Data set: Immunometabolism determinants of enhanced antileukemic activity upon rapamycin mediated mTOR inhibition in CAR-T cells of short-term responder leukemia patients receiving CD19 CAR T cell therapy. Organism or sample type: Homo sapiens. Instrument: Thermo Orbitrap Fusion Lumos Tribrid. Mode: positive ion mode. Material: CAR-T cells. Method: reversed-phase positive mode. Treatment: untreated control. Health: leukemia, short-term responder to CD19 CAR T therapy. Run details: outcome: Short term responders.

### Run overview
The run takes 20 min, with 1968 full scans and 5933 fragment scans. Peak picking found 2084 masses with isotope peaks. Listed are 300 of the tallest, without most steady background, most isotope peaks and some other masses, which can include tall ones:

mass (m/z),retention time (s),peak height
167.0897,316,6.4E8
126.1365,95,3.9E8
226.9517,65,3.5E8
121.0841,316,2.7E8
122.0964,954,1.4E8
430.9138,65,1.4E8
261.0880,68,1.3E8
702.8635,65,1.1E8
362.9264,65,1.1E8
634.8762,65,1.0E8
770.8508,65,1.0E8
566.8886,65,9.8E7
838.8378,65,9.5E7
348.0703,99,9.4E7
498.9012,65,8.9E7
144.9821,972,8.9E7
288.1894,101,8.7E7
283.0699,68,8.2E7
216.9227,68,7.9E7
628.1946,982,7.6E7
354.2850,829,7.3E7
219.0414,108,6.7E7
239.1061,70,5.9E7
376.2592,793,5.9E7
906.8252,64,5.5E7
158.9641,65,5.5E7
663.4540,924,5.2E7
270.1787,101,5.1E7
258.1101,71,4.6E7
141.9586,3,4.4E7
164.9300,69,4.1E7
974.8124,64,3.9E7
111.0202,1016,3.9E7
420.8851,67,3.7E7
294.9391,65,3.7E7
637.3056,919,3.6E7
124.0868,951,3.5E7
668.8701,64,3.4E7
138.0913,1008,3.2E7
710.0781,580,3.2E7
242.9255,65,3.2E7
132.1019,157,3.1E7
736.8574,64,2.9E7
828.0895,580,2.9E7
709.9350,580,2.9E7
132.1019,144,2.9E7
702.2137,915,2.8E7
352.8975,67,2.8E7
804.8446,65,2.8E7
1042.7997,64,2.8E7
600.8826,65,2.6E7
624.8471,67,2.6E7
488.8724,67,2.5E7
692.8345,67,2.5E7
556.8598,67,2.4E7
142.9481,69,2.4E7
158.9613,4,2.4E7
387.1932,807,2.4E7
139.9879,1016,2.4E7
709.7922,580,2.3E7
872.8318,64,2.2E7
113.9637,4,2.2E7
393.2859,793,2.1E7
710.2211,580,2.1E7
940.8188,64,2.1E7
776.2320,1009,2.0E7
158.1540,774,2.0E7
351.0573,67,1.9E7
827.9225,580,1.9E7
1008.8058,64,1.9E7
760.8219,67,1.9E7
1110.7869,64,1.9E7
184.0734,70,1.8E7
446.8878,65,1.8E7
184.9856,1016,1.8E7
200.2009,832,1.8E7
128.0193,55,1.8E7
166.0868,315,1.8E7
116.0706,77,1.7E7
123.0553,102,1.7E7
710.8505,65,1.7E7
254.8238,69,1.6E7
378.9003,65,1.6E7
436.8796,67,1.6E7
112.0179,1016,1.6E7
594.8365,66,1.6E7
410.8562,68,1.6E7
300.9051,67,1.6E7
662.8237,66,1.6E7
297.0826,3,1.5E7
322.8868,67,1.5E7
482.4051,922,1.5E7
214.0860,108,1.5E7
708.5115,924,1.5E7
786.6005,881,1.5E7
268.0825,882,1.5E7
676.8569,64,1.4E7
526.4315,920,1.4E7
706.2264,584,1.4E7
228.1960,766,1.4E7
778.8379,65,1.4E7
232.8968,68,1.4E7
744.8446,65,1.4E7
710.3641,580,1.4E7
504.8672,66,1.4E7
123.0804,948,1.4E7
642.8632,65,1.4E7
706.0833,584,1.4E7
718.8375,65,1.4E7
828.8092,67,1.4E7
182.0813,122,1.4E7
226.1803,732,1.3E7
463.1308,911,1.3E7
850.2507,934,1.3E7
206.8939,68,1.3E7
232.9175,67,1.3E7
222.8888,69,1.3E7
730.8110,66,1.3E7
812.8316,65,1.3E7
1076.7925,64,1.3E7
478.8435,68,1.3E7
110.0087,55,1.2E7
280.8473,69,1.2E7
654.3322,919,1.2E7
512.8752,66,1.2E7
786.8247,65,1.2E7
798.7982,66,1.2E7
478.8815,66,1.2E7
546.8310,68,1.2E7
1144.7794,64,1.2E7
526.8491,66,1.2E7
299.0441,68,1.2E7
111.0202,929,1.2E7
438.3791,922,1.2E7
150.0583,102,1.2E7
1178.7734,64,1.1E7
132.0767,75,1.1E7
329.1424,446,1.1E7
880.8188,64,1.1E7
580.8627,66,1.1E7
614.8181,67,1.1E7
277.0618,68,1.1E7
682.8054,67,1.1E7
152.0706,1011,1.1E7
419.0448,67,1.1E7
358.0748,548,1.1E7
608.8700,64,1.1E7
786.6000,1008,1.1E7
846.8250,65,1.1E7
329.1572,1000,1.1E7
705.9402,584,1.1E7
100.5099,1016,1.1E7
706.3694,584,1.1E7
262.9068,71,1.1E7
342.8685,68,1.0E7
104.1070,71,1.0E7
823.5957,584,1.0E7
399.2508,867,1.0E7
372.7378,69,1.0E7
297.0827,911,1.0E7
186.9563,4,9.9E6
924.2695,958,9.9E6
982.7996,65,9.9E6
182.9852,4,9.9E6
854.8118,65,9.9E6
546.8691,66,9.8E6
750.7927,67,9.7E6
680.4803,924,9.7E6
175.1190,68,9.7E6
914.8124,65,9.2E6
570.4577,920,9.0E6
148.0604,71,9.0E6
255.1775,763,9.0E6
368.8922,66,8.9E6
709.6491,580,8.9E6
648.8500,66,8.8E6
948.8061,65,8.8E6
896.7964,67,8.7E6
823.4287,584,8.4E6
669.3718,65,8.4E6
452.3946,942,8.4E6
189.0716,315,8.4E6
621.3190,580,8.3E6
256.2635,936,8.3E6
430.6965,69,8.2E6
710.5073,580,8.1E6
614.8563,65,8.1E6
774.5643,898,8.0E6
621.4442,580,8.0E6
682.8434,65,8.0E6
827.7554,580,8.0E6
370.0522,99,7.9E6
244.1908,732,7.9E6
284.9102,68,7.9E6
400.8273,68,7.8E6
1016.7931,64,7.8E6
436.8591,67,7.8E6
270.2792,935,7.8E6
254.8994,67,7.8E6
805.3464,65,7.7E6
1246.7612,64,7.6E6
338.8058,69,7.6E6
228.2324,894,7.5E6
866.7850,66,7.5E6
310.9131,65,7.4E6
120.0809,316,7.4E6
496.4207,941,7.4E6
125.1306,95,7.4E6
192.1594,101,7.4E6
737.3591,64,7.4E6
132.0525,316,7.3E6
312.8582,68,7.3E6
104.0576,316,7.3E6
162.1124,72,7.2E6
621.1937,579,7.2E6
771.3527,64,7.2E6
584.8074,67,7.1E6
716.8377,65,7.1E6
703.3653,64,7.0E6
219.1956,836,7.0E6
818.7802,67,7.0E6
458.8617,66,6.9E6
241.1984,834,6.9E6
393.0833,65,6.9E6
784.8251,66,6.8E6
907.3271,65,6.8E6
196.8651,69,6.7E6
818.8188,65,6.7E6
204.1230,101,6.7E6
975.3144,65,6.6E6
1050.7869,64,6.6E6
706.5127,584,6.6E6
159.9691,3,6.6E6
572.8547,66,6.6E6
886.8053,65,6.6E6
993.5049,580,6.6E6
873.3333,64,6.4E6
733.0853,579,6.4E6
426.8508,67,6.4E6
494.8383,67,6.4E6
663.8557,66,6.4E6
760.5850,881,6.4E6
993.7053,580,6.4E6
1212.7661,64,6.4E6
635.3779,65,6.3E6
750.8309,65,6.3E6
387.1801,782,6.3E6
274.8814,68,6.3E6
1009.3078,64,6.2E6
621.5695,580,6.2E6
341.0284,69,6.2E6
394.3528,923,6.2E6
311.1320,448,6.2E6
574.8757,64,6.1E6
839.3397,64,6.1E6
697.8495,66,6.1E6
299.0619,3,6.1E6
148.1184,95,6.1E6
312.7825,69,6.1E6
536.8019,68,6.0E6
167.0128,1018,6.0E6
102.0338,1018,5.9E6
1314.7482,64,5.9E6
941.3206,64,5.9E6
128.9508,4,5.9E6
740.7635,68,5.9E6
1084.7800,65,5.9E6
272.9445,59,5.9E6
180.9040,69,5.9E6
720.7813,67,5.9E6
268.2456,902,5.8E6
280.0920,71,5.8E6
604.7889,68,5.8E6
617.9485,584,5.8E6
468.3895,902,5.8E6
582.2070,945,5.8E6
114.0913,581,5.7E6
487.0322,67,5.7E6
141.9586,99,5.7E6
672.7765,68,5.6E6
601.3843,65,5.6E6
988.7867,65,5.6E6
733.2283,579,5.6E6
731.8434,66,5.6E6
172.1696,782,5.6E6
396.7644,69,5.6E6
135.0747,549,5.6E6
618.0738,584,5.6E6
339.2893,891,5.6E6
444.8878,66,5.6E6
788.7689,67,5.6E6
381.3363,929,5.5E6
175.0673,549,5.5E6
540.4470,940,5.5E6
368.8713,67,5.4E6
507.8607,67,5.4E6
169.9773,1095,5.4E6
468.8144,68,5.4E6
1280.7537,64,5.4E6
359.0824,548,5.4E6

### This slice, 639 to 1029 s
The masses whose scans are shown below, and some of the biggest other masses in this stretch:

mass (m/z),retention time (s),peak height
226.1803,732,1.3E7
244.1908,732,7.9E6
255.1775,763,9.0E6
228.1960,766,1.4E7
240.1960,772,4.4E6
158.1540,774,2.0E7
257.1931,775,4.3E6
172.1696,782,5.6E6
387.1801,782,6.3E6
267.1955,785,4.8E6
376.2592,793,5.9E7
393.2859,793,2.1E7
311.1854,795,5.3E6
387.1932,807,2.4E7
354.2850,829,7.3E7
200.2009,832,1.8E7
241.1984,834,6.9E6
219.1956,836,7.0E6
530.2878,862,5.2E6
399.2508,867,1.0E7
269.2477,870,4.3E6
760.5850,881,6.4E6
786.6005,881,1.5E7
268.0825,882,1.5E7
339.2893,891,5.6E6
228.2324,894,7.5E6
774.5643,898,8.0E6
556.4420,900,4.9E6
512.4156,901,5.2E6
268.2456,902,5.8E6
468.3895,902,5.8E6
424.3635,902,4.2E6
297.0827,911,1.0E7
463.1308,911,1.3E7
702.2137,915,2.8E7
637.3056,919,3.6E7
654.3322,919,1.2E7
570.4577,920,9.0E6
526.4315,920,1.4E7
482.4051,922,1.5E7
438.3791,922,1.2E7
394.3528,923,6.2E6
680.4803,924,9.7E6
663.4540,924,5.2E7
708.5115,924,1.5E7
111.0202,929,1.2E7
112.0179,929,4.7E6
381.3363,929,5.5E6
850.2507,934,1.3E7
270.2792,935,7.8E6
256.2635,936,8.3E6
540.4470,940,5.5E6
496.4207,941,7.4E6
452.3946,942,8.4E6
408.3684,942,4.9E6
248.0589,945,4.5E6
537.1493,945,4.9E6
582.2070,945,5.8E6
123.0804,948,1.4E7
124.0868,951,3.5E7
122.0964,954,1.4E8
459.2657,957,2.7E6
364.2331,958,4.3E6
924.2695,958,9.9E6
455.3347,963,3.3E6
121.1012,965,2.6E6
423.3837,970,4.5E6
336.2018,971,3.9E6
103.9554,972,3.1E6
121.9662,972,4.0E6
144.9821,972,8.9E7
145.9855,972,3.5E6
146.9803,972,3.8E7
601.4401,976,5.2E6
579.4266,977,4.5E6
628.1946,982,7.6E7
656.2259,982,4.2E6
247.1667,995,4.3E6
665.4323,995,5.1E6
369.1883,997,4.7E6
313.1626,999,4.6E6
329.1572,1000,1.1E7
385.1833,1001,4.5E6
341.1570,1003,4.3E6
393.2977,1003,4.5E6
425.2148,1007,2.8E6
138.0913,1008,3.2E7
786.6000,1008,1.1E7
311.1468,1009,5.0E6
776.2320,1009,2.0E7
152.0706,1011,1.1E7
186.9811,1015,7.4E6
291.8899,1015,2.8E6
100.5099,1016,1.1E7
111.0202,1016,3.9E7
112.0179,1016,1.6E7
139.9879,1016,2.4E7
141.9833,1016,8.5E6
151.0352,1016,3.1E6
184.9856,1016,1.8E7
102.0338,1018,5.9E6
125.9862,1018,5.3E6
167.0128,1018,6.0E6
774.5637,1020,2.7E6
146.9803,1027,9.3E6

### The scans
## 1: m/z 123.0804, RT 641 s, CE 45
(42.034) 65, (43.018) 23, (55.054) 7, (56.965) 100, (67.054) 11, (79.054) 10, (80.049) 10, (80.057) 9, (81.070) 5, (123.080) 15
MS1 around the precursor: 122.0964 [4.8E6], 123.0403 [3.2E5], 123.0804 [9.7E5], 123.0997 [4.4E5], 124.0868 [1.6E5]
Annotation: C8H11O+; most likely C8H10O as [M+H]+. No structure assigned. Much of the strong signal is not assigned to this ion. The spectrum may be mixed.

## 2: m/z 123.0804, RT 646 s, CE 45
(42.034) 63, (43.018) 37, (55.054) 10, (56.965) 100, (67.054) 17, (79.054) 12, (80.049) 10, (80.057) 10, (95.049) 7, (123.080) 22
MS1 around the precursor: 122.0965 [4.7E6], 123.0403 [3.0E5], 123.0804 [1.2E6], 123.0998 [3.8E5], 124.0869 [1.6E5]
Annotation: C8H11O+; most likely C8H10O as [M+H]+. No structure assigned. Much of the strong signal is not assigned to this ion.

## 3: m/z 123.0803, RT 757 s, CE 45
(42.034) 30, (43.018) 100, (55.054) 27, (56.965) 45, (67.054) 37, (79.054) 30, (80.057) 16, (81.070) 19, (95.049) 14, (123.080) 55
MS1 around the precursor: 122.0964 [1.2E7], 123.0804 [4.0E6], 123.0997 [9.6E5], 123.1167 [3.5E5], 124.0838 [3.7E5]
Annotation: C8H11O+; most likely C8H10O as [M+H]+. No structure assigned. Confidence 0.75.
Peaks: 123.080 = C8H11O+ precursor | 95.049 = C6H7O+ (loss of C2H4) | 81.070 = C6H9+ (loss of C2H2O) | 79.054 = C6H7+ (loss of C2H4O) | 67.054 = C5H7+ (loss of C3H4O) | 55.054 = C4H7+ (loss of C4H4O) | 43.018 = C2H3O+ (loss of C6H8)

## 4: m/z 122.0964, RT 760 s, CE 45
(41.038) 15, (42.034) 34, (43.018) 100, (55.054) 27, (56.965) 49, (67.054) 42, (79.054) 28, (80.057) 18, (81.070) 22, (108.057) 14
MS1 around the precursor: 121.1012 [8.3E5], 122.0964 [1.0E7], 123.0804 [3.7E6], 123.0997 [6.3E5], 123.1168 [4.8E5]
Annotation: Tentative composition C8H12N+. Much of the strong signal is not assigned to this ion.

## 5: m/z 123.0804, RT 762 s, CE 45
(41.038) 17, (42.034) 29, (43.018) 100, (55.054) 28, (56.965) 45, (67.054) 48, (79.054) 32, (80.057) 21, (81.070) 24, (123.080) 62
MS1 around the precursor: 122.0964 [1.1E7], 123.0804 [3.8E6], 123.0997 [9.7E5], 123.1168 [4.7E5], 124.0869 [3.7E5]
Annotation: C8H11O+; most likely C8H10O as [M+H]+. No structure assigned. Confidence 0.75.
Peaks: 123.080 = C8H11O+ precursor | 81.070 = C6H9+ (loss of C2H2O) | 79.054 = C6H7+ (loss of C2H4O) | 67.054 = C5H7+ (loss of C3H4O) | 55.054 = C4H7+ (loss of C4H4O) | 43.018 = C2H3O+ (loss of C6H8) | 41.038 = C3H5+ (loss of C5H6O)

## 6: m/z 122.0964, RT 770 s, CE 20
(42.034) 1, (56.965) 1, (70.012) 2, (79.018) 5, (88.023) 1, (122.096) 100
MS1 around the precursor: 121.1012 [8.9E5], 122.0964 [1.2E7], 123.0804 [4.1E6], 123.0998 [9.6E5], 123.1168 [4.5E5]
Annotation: Composition C8H12N+; not identified further. This scan alone may not settle the call.

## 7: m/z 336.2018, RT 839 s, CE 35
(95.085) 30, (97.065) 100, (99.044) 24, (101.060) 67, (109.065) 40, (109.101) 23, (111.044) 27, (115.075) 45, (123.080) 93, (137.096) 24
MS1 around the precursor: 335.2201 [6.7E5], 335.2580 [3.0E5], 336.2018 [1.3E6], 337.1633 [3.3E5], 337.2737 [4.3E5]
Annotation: C15H30NO7+; most likely C15H26O7 as [M+NH4]+. No structure assigned. Confidence 0.86.
Peaks: 137.096 = C9H13O+ | 123.080 = C8H11O+ | 115.075 = C6H11O2+ | 111.044 = C6H7O2+ | 109.101 = C8H13+ | 109.065 = C7H9O+ | 101.060 = C5H9O2+ | 99.044 = C5H7O2+ | 97.065 = C6H9O+ | 95.085 = C7H11+

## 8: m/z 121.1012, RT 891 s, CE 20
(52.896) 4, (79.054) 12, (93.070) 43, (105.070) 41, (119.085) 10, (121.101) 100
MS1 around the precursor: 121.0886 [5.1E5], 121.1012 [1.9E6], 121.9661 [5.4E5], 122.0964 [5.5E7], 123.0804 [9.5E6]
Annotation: Mass differences fit C2H4 to 93.070, C3H6 to 79.054. By mass alone: 119.085 C9H11+, 105.070 C8H9+, 93.070 C7H9+, 79.054 C6H7+.

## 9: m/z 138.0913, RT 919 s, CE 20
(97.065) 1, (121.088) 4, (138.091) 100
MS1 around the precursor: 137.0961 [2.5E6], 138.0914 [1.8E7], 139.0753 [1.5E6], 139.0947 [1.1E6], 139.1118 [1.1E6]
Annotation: Composition C8H12NO+; not identified further. This scan alone may not settle the call. Confidence 0.98.
Peaks: 138.091 = C8H12NO+ precursor | 121.088 = C8H11N+• | 97.065 = C6H9O+ (loss of C2H3N)
Candidates, with the chance of each: 2,4,6-Trimethylpyridine 1-oxide, Cc1cc(C)[n+]([O-])c(C)c1 as [M+H]+ 0.16 | 1-hydroxy-2,3,6-trimethylpyridin-1-ium, Cc1ccc(C)[n+](O)c1C as [M]+ 0.05 | not listed 0.79

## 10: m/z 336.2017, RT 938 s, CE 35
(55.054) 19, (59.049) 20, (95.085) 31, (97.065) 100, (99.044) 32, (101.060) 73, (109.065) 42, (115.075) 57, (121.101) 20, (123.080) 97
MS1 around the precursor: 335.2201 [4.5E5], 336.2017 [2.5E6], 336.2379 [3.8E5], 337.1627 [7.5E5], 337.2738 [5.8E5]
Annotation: C15H30NO7+; most likely C15H26O7 as [M+NH4]+. No structure assigned. Confidence 0.87.
Peaks: 123.080 = C8H11O+ | 121.101 = C9H13+ | 115.075 = C6H11O2+ | 109.065 = C7H9O+ | 101.060 = C5H9O2+ | 99.044 = C5H7O2+ | 97.065 = C6H9O+ | 95.085 = C7H11+ | 59.049 = C3H7O+ | 55.054 = C4H7+

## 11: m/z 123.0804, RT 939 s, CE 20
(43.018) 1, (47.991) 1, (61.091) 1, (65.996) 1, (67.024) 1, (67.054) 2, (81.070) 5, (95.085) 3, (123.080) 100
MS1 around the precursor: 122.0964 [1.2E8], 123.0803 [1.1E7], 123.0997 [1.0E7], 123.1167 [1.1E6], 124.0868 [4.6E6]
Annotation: C8H11O+; most likely C8H10O as [M+H]+. No structure assigned. Confidence 0.80. The spectrum may be mixed.
Peaks: 123.080 = C8H11O+ precursor | 95.085 = C7H11+ (loss of CO) | 81.070 = C6H9+ (loss of C2H2O) | 67.054 = C5H7+ (loss of C3H4O) | 43.018 = C2H3O+ (loss of C6H8)
Candidates for C8H10O [M+H]+, with the chance of each: 2-Methylbenzyl alcohol, Cc1ccccc1CO 0.05 | 3-methylbenzyl alcohol, Cc1cccc(CO)c1 0.04 | 2-Phenylethanol, OCCc1ccccc1 0.04 | 1-Phenylethanol, CC(O)c1ccccc1 0.03 | not listed 0.84

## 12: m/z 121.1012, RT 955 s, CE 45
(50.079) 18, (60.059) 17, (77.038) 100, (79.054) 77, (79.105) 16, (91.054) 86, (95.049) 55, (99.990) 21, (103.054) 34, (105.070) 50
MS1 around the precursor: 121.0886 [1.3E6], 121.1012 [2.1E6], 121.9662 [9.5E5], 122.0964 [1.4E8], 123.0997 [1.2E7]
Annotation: Mass differences fit C3H6 to 79.054. By mass alone: 105.070 C8H9+, 91.054 C7H7+, 79.054 C6H7+, 77.038 C6H5+. Possible markers: 91.054 (benzyl or tropylium).

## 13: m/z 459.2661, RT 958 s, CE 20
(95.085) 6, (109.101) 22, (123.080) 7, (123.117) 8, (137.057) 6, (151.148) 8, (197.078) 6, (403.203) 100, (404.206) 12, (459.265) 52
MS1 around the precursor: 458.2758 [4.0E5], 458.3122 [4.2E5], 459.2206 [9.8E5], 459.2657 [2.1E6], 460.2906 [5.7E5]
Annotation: Mass differences fit C4H8 to 403.203. By mass alone: 151.148 C11H19+, 123.117 C9H15+, 123.080 C8H11O+, 109.101 C8H13+, 95.085 C7H11+.

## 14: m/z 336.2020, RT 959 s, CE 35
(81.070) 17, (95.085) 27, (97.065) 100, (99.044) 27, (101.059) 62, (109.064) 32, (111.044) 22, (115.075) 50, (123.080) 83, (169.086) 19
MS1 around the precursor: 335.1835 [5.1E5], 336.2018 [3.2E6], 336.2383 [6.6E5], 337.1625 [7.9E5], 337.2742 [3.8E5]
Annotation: C15H30NO7+; most likely C15H26O7 as [M+NH4]+. No structure assigned. Confidence 0.87.
Peaks: 169.086 = C9H13O3+ | 123.080 = C8H11O+ | 115.075 = C6H11O2+ | 111.044 = C6H7O2+ | 109.064 = C7H9O+ | 101.059 = C5H9O2+ | 99.044 = C5H7O2+ | 97.065 = C6H9O+ | 95.085 = C7H11+ | 81.070 = C6H9+

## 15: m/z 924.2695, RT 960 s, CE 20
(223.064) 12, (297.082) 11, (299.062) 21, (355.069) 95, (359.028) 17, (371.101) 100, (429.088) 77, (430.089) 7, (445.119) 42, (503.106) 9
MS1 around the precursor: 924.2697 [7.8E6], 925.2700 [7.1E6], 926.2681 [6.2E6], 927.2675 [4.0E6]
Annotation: Reads as siloxane background ion. Confidence 0.95.

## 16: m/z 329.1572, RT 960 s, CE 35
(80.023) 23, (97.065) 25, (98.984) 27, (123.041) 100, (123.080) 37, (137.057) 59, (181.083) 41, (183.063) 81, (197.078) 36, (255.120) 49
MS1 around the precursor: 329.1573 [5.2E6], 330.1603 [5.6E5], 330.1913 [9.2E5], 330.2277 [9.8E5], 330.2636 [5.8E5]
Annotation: C14H26NaO7+; most likely C14H26O7 as [M+Na]+. No structure assigned. Confidence 0.78.
Peaks: 255.120 = C11H20NaO5+ (loss of C3H6O2) | 197.078 = C8H14NaO4+ | 183.063 = C7H12NaO4+ | 181.083 = C8H14NaO3+ | 137.057 = C6H10NaO2+ | 123.080 = C8H11O+ | 123.041 = C5H8NaO2+ | 97.065 = C6H9O+

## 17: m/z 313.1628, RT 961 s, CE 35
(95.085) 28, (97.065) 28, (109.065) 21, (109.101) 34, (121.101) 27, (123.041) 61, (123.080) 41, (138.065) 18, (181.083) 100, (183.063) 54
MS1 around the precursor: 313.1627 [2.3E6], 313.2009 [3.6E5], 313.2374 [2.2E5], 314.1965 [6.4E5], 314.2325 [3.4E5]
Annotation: C14H26NaO6+; most likely C14H26O6 as [M+Na]+. No structure assigned. Confidence 0.77.
Peaks: 183.063 = C7H12NaO4+ | 181.083 = C8H14NaO3+ | 123.080 = C8H11O+ | 123.041 = C5H8NaO2+ | 121.101 = C9H13+ | 109.101 = C8H13+ | 109.065 = C7H9O+ | 97.065 = C6H9O+ | 95.085 = C7H11+

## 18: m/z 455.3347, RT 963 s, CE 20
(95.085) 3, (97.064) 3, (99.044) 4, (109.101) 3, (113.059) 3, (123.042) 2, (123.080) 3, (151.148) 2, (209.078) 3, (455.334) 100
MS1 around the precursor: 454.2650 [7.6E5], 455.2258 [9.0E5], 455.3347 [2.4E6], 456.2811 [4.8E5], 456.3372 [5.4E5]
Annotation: By mass alone: 151.148 C11H19+, 123.080 C8H11O+, 113.059 C6H9O2+, 109.101 C8H13+, 99.044 C5H7O2+, 97.064 C6H9O+, 95.085 C7H11+. Candidate ion formulas, none certain: C24H48NaO6+ 0.08.

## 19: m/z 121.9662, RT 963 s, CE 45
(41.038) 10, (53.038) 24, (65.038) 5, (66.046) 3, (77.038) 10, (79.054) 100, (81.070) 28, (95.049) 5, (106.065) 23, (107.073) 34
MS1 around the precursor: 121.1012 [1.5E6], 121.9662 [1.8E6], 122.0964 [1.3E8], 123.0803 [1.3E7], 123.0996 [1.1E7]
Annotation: Unassigned. The spectrum may be mixed.

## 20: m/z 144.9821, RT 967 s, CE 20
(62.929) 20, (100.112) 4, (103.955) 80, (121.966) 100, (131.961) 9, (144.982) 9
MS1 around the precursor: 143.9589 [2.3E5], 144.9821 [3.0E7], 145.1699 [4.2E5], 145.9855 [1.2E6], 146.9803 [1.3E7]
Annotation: Reads as inorganic or metal-containing ion. Confidence 0.80.

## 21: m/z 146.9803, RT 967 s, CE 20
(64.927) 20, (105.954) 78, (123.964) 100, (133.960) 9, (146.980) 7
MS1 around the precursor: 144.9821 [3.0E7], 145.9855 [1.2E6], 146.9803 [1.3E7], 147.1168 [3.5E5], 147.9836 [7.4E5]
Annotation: Reads as inorganic or metal-containing ion. Confidence 0.80.

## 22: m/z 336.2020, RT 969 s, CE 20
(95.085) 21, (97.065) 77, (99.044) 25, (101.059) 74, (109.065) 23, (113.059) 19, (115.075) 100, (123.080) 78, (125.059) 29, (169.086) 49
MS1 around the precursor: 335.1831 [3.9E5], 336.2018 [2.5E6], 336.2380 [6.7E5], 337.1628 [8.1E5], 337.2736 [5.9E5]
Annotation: C15H30NO7+; most likely C15H26O7 as [M+NH4]+. No structure assigned. Confidence 0.89.
Peaks: 169.086 = C9H13O3+ | 125.059 = C7H9O2+ | 123.080 = C8H11O+ | 115.075 = C6H11O2+ | 113.059 = C6H9O2+ | 109.065 = C7H9O+ | 101.059 = C5H9O2+ | 99.044 = C5H7O2+ | 97.065 = C6H9O+ | 95.085 = C7H11+

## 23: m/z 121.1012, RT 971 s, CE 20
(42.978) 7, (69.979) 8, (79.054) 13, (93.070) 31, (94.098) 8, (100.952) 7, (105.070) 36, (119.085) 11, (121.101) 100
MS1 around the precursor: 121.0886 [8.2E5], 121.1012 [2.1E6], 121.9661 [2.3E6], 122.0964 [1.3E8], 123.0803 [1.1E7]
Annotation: Mass differences fit C2H4 to 93.070, C3H6 to 79.054. By mass alone: 119.085 C9H11+, 105.070 C8H9+, 93.070 C7H9+, 79.054 C6H7+.

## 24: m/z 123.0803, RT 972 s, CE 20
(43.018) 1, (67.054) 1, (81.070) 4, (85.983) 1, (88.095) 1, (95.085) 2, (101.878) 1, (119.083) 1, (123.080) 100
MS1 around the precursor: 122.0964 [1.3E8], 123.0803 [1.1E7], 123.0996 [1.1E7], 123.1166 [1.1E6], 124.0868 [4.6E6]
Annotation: C8H11O+; most likely C8H10O as [M+H]+. No structure assigned. Confidence 0.79. The spectrum may be mixed.
Peaks: 123.080 = C8H11O+ precursor | 95.085 = C7H11+ (loss of CO) | 81.070 = C6H9+ (loss of C2H2O) | 67.054 = C5H7+ (loss of C3H4O) | 43.018 = C2H3O+ (loss of C6H8)
Candidates for C8H10O [M+H]+, with the chance of each: 2-Methylbenzyl alcohol, Cc1ccccc1CO 0.05 | 3-methylbenzyl alcohol, Cc1cccc(CO)c1 0.04 | 2-Phenylethanol, OCCc1ccccc1 0.04 | 1-Phenylethanol, CC(O)c1ccccc1 0.03 | not listed 0.84

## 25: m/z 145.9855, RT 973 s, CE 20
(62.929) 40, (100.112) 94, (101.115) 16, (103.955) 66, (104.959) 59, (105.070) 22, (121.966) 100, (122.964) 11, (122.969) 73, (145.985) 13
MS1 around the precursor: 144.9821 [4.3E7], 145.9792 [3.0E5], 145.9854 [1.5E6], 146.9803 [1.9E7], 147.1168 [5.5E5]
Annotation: No confident match or formula.

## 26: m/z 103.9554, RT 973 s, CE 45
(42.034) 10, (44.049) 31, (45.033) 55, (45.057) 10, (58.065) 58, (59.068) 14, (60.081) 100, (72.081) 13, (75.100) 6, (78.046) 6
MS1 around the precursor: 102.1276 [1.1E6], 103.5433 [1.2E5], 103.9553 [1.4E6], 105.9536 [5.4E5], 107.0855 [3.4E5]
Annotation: Unassigned.

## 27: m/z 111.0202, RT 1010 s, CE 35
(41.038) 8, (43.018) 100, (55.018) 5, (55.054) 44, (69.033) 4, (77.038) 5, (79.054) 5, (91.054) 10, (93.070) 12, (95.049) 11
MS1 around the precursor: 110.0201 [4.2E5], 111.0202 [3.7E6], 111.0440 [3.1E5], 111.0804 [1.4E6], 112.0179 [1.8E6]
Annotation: By mass alone: 55.018 C3H3O+, 43.018 C2H3O+.

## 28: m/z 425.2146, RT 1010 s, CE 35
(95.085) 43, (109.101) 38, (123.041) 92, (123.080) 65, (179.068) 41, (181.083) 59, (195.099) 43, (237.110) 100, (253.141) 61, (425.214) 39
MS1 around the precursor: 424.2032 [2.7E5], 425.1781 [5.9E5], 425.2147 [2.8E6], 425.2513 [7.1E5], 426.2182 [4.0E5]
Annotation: Tentative composition C20H34NaO8+. Confidence 0.55.
Peaks: 425.214 = C20H34NaO8+ precursor | 253.141 = C12H22NaO4+ | 237.110 = C11H18NaO4+ | 195.099 = C9H16NaO3+ | 181.083 = C8H14NaO3+ | 179.068 = C8H12NaO3+ | 123.080 = C8H11O+ | 123.041 = C5H8NaO2+ | 109.101 = C8H13+ | 95.085 = C7H11+

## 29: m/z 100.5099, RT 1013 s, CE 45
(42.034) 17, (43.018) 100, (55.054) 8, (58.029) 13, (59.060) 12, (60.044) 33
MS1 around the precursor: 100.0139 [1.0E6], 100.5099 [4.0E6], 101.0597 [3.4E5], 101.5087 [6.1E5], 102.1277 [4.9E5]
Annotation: No confident match or formula.

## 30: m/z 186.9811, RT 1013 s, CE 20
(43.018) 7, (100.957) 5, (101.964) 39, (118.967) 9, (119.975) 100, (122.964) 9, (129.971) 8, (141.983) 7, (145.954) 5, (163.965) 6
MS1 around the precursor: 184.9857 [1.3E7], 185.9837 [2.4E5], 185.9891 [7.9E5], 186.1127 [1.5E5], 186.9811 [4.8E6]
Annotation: Reads as inorganic or metal-containing ion. Confidence 0.80.

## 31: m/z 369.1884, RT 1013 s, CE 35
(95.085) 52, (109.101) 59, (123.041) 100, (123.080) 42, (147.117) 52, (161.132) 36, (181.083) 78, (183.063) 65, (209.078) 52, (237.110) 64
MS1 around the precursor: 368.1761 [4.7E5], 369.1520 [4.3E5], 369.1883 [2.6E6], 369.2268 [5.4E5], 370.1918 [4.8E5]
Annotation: C17H30NaO7+; most likely C17H30O7 as [M+Na]+. No structure assigned. Confidence 0.86.
Peaks: 237.110 = C11H18NaO4+ | 209.078 = C9H14NaO4+ | 183.063 = C7H12NaO4+ | 181.083 = C8H14NaO3+ | 161.132 = C12H17+ | 147.117 = C11H15+ | 123.080 = C8H11O+ | 123.041 = C5H8NaO2+ | 109.101 = C8H13+ | 95.085 = C7H11+

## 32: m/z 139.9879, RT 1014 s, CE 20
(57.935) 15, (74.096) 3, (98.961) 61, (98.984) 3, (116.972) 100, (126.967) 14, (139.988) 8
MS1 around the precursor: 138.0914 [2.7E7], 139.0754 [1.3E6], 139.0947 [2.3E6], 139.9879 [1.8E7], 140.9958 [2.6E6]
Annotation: Reads as inorganic or metal-containing ion. Confidence 0.80.

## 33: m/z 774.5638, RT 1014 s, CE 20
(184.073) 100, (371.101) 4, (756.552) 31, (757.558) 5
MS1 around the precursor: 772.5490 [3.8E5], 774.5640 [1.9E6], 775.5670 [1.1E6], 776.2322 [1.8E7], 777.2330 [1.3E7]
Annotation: C42H81NO9P+; most likely C42H80NO9P as [M+H]+. No structure assigned. Confidence 0.79. Class: Glycerophospholipids.
Peaks: 756.552 = C42H79NO8P+ (loss of H2O) | 184.073 = C5H15NO4P+

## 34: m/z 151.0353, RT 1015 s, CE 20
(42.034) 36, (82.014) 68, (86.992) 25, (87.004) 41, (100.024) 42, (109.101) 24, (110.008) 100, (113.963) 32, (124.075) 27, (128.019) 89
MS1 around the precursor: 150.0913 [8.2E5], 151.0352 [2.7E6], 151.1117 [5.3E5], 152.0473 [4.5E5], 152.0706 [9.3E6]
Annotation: Reads as magnesium adduct ion (MgC5H7N2O2+). Confidence 0.80.

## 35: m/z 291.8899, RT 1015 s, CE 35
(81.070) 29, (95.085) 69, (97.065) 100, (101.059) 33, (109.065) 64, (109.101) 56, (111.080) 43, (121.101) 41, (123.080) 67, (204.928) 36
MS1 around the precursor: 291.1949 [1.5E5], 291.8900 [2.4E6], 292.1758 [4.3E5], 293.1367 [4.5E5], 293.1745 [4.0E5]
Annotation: By mass alone: 81.070 C6H9+.

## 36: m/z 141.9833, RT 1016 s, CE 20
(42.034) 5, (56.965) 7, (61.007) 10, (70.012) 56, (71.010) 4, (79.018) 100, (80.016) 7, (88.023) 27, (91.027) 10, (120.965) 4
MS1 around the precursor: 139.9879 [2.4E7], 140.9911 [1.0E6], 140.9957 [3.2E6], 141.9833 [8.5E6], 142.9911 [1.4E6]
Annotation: By mass alone: 79.018 C5H3O+.

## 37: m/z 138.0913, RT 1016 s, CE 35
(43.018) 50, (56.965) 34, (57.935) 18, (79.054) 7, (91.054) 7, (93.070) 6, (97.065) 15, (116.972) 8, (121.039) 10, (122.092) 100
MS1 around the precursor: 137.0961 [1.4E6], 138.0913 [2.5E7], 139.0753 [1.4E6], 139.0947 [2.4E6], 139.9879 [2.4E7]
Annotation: Composition C8H12NO+; not identified further. Much of the strong signal is not assigned to this ion.

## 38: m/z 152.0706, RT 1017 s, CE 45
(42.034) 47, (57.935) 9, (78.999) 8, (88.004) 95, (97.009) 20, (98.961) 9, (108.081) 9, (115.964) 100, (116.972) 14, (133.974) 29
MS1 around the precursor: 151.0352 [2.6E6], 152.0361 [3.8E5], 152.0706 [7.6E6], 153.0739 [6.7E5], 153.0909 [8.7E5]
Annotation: Tentative composition C8H10NO2+. Much of the strong signal is not assigned to this ion.

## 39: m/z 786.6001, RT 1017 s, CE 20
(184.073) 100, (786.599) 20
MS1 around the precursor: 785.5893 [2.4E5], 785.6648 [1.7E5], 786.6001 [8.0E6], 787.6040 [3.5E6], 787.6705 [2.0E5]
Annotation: Tentative composition C44H85NO8P+. Confidence 0.84. Class: Glycerophospholipids.
Peaks: 786.599 = C44H85NO8P+ precursor | 184.073 = C5H15NO4P+

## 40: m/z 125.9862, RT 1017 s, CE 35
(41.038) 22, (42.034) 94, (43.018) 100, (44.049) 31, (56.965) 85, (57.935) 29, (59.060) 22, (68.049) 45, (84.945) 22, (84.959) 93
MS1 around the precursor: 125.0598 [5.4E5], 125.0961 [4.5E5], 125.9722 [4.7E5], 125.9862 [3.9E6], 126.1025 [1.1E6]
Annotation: Reads as inorganic or metal-containing ion. This scan alone may not settle the call. Confidence 0.78.

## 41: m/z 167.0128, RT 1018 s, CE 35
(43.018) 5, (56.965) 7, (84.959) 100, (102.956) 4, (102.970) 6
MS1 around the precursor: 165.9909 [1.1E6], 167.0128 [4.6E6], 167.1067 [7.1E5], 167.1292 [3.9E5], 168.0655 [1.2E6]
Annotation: Reads as calcium adduct ion (CaC5H7N2O2+). Confidence 0.76.

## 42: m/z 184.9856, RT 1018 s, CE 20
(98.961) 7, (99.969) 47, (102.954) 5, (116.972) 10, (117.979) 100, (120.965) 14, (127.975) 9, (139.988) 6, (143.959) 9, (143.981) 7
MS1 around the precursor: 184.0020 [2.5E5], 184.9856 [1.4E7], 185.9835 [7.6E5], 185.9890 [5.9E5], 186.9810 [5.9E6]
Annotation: Reads as inorganic or metal-containing ion. Confidence 0.80.

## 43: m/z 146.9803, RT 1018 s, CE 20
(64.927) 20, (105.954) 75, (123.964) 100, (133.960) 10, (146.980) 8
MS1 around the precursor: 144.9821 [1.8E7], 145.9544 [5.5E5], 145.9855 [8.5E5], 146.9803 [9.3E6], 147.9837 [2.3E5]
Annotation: Reads as inorganic or metal-containing ion. Confidence 0.80.

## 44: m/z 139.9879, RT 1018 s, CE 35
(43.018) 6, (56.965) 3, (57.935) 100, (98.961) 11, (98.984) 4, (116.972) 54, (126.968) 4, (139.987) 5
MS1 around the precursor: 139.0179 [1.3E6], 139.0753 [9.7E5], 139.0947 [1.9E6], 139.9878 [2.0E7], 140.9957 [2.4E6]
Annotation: Reads as inorganic or metal-containing ion. Confidence 0.80.

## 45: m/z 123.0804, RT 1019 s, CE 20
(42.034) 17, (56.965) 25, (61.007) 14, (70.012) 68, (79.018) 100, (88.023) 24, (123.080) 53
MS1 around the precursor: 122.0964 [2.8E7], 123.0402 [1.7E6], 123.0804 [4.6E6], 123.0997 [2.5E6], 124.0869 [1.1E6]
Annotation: C8H11O+; most likely C8H10O as [M+H]+. No structure assigned. The spectrum may be mixed.

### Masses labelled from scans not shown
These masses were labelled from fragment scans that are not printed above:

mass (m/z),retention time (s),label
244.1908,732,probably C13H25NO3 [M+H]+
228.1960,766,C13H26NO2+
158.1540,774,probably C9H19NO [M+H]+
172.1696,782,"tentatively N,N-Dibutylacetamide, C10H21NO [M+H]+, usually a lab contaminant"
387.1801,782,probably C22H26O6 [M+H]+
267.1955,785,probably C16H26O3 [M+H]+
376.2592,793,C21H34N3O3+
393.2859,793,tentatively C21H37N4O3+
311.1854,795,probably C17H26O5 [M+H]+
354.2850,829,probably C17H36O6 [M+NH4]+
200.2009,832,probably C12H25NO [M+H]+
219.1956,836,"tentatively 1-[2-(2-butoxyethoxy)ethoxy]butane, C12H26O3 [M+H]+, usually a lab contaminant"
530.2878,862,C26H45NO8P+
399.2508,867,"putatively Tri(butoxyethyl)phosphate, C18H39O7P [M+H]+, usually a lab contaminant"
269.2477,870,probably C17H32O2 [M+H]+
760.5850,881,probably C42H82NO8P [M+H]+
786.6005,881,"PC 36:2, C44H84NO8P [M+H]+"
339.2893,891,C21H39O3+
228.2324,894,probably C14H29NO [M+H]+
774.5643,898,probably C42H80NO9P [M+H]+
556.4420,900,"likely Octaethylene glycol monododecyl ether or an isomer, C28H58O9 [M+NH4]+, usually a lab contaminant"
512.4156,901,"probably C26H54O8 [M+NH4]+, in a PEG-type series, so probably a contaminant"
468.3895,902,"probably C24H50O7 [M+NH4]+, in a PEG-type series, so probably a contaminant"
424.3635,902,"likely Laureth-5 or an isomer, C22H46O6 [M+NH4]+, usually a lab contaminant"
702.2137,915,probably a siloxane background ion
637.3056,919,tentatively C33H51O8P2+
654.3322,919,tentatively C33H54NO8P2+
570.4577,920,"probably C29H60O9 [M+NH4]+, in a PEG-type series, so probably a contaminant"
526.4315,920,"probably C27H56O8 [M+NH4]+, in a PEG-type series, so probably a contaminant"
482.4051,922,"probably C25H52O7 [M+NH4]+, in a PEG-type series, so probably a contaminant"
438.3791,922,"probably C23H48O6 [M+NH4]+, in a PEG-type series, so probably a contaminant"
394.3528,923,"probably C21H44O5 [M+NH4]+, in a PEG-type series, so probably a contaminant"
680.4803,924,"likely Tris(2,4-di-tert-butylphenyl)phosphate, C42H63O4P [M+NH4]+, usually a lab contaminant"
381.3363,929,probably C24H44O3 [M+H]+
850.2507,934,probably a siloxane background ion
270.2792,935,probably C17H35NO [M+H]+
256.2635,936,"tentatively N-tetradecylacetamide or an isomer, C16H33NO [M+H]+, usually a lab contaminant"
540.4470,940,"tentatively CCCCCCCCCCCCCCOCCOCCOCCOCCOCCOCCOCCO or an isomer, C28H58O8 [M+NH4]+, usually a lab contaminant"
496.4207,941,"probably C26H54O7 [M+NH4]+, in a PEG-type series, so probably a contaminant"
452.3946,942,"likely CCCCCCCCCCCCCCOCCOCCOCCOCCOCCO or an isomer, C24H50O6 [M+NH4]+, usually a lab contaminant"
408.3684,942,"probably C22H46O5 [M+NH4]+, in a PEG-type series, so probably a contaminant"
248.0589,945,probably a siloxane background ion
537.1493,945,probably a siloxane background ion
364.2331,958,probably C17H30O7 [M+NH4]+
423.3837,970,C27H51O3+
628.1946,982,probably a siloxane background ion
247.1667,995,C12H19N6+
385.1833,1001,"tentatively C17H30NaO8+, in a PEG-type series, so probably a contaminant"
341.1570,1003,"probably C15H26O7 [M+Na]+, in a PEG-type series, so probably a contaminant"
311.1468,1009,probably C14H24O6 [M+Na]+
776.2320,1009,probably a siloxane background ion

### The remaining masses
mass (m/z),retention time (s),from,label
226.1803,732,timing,probably [M+H-H2O]+ of the molecule that gives 244.1908 (C13H25NO3)
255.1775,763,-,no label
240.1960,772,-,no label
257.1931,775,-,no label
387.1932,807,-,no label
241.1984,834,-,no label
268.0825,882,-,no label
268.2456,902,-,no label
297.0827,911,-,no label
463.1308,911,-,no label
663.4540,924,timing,"probably [M+H]+ of the molecule that gives 680.4803 (likely Tris(2,4-di-tert-butylphenyl)phosphate), usually a lab contaminant"
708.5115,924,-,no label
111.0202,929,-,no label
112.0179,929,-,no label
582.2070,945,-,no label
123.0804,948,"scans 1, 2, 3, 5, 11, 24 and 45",probably C8H10O [M+H]+ (the spectrum may be mixed)
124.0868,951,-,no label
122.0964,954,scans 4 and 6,tentatively C8H12N+ (the spectrum may be mixed)
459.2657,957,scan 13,no label
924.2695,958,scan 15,probably a siloxane background ion
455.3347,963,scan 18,no label
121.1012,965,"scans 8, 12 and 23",no label
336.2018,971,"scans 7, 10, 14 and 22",probably C15H26O7 [M+NH4]+
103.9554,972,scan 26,no label
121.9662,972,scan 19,no label
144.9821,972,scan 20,probably an inorganic or metal-containing ion
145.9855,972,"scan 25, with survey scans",probably an isotope peak of 144.9821
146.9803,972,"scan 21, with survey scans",probably an isotope peak of 144.9821
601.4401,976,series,"probably an ethoxylated polymer, one of a series 44.026 Da apart in neutral mass"
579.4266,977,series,"probably an ethoxylated polymer, one of a series 44.026 Da apart in neutral mass"
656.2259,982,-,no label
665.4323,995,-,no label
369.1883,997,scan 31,probably C17H30O7 [M+Na]+
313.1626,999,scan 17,probably C14H26O6 [M+Na]+
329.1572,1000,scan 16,probably C14H26O7 [M+Na]+
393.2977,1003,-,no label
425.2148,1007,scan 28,tentatively C20H34NaO8+
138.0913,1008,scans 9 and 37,probably C8H12NO+
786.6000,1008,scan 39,tentatively C44H85NO8P+
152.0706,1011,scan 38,tentatively C8H10NO2+ (the spectrum may be mixed)
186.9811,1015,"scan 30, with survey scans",probably an isotope peak of 184.9856
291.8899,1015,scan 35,no label
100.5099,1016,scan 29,no label
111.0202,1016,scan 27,no label
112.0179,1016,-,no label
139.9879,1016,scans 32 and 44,probably an inorganic or metal-containing ion
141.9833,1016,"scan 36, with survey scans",probably an isotope peak of 139.9879
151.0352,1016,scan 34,probably a magnesium adduct ion
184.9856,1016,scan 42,probably an inorganic or metal-containing ion
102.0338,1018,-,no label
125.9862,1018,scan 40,probably an inorganic or metal-containing ion
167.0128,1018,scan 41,probably a calcium adduct ion
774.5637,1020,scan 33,probably C42H80NO9P [M+H]+
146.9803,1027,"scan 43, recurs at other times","probably an inorganic or metal-containing ion (perhaps background, or a peak's tail)"

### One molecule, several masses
- At 732 s, 2 masses probably come from one molecule, C13H25NO3: 244.1908 [M+H]+ and 226.1803 [M+H-H2O]+.
- At 924 s, 2 masses probably come from one molecule, likely Tris(2,4-di-tert-butylphenyl)phosphate (C42H63O4P), usually a lab contaminant: 680.4803 [M+NH4]+ and 663.4540 [M+H]+.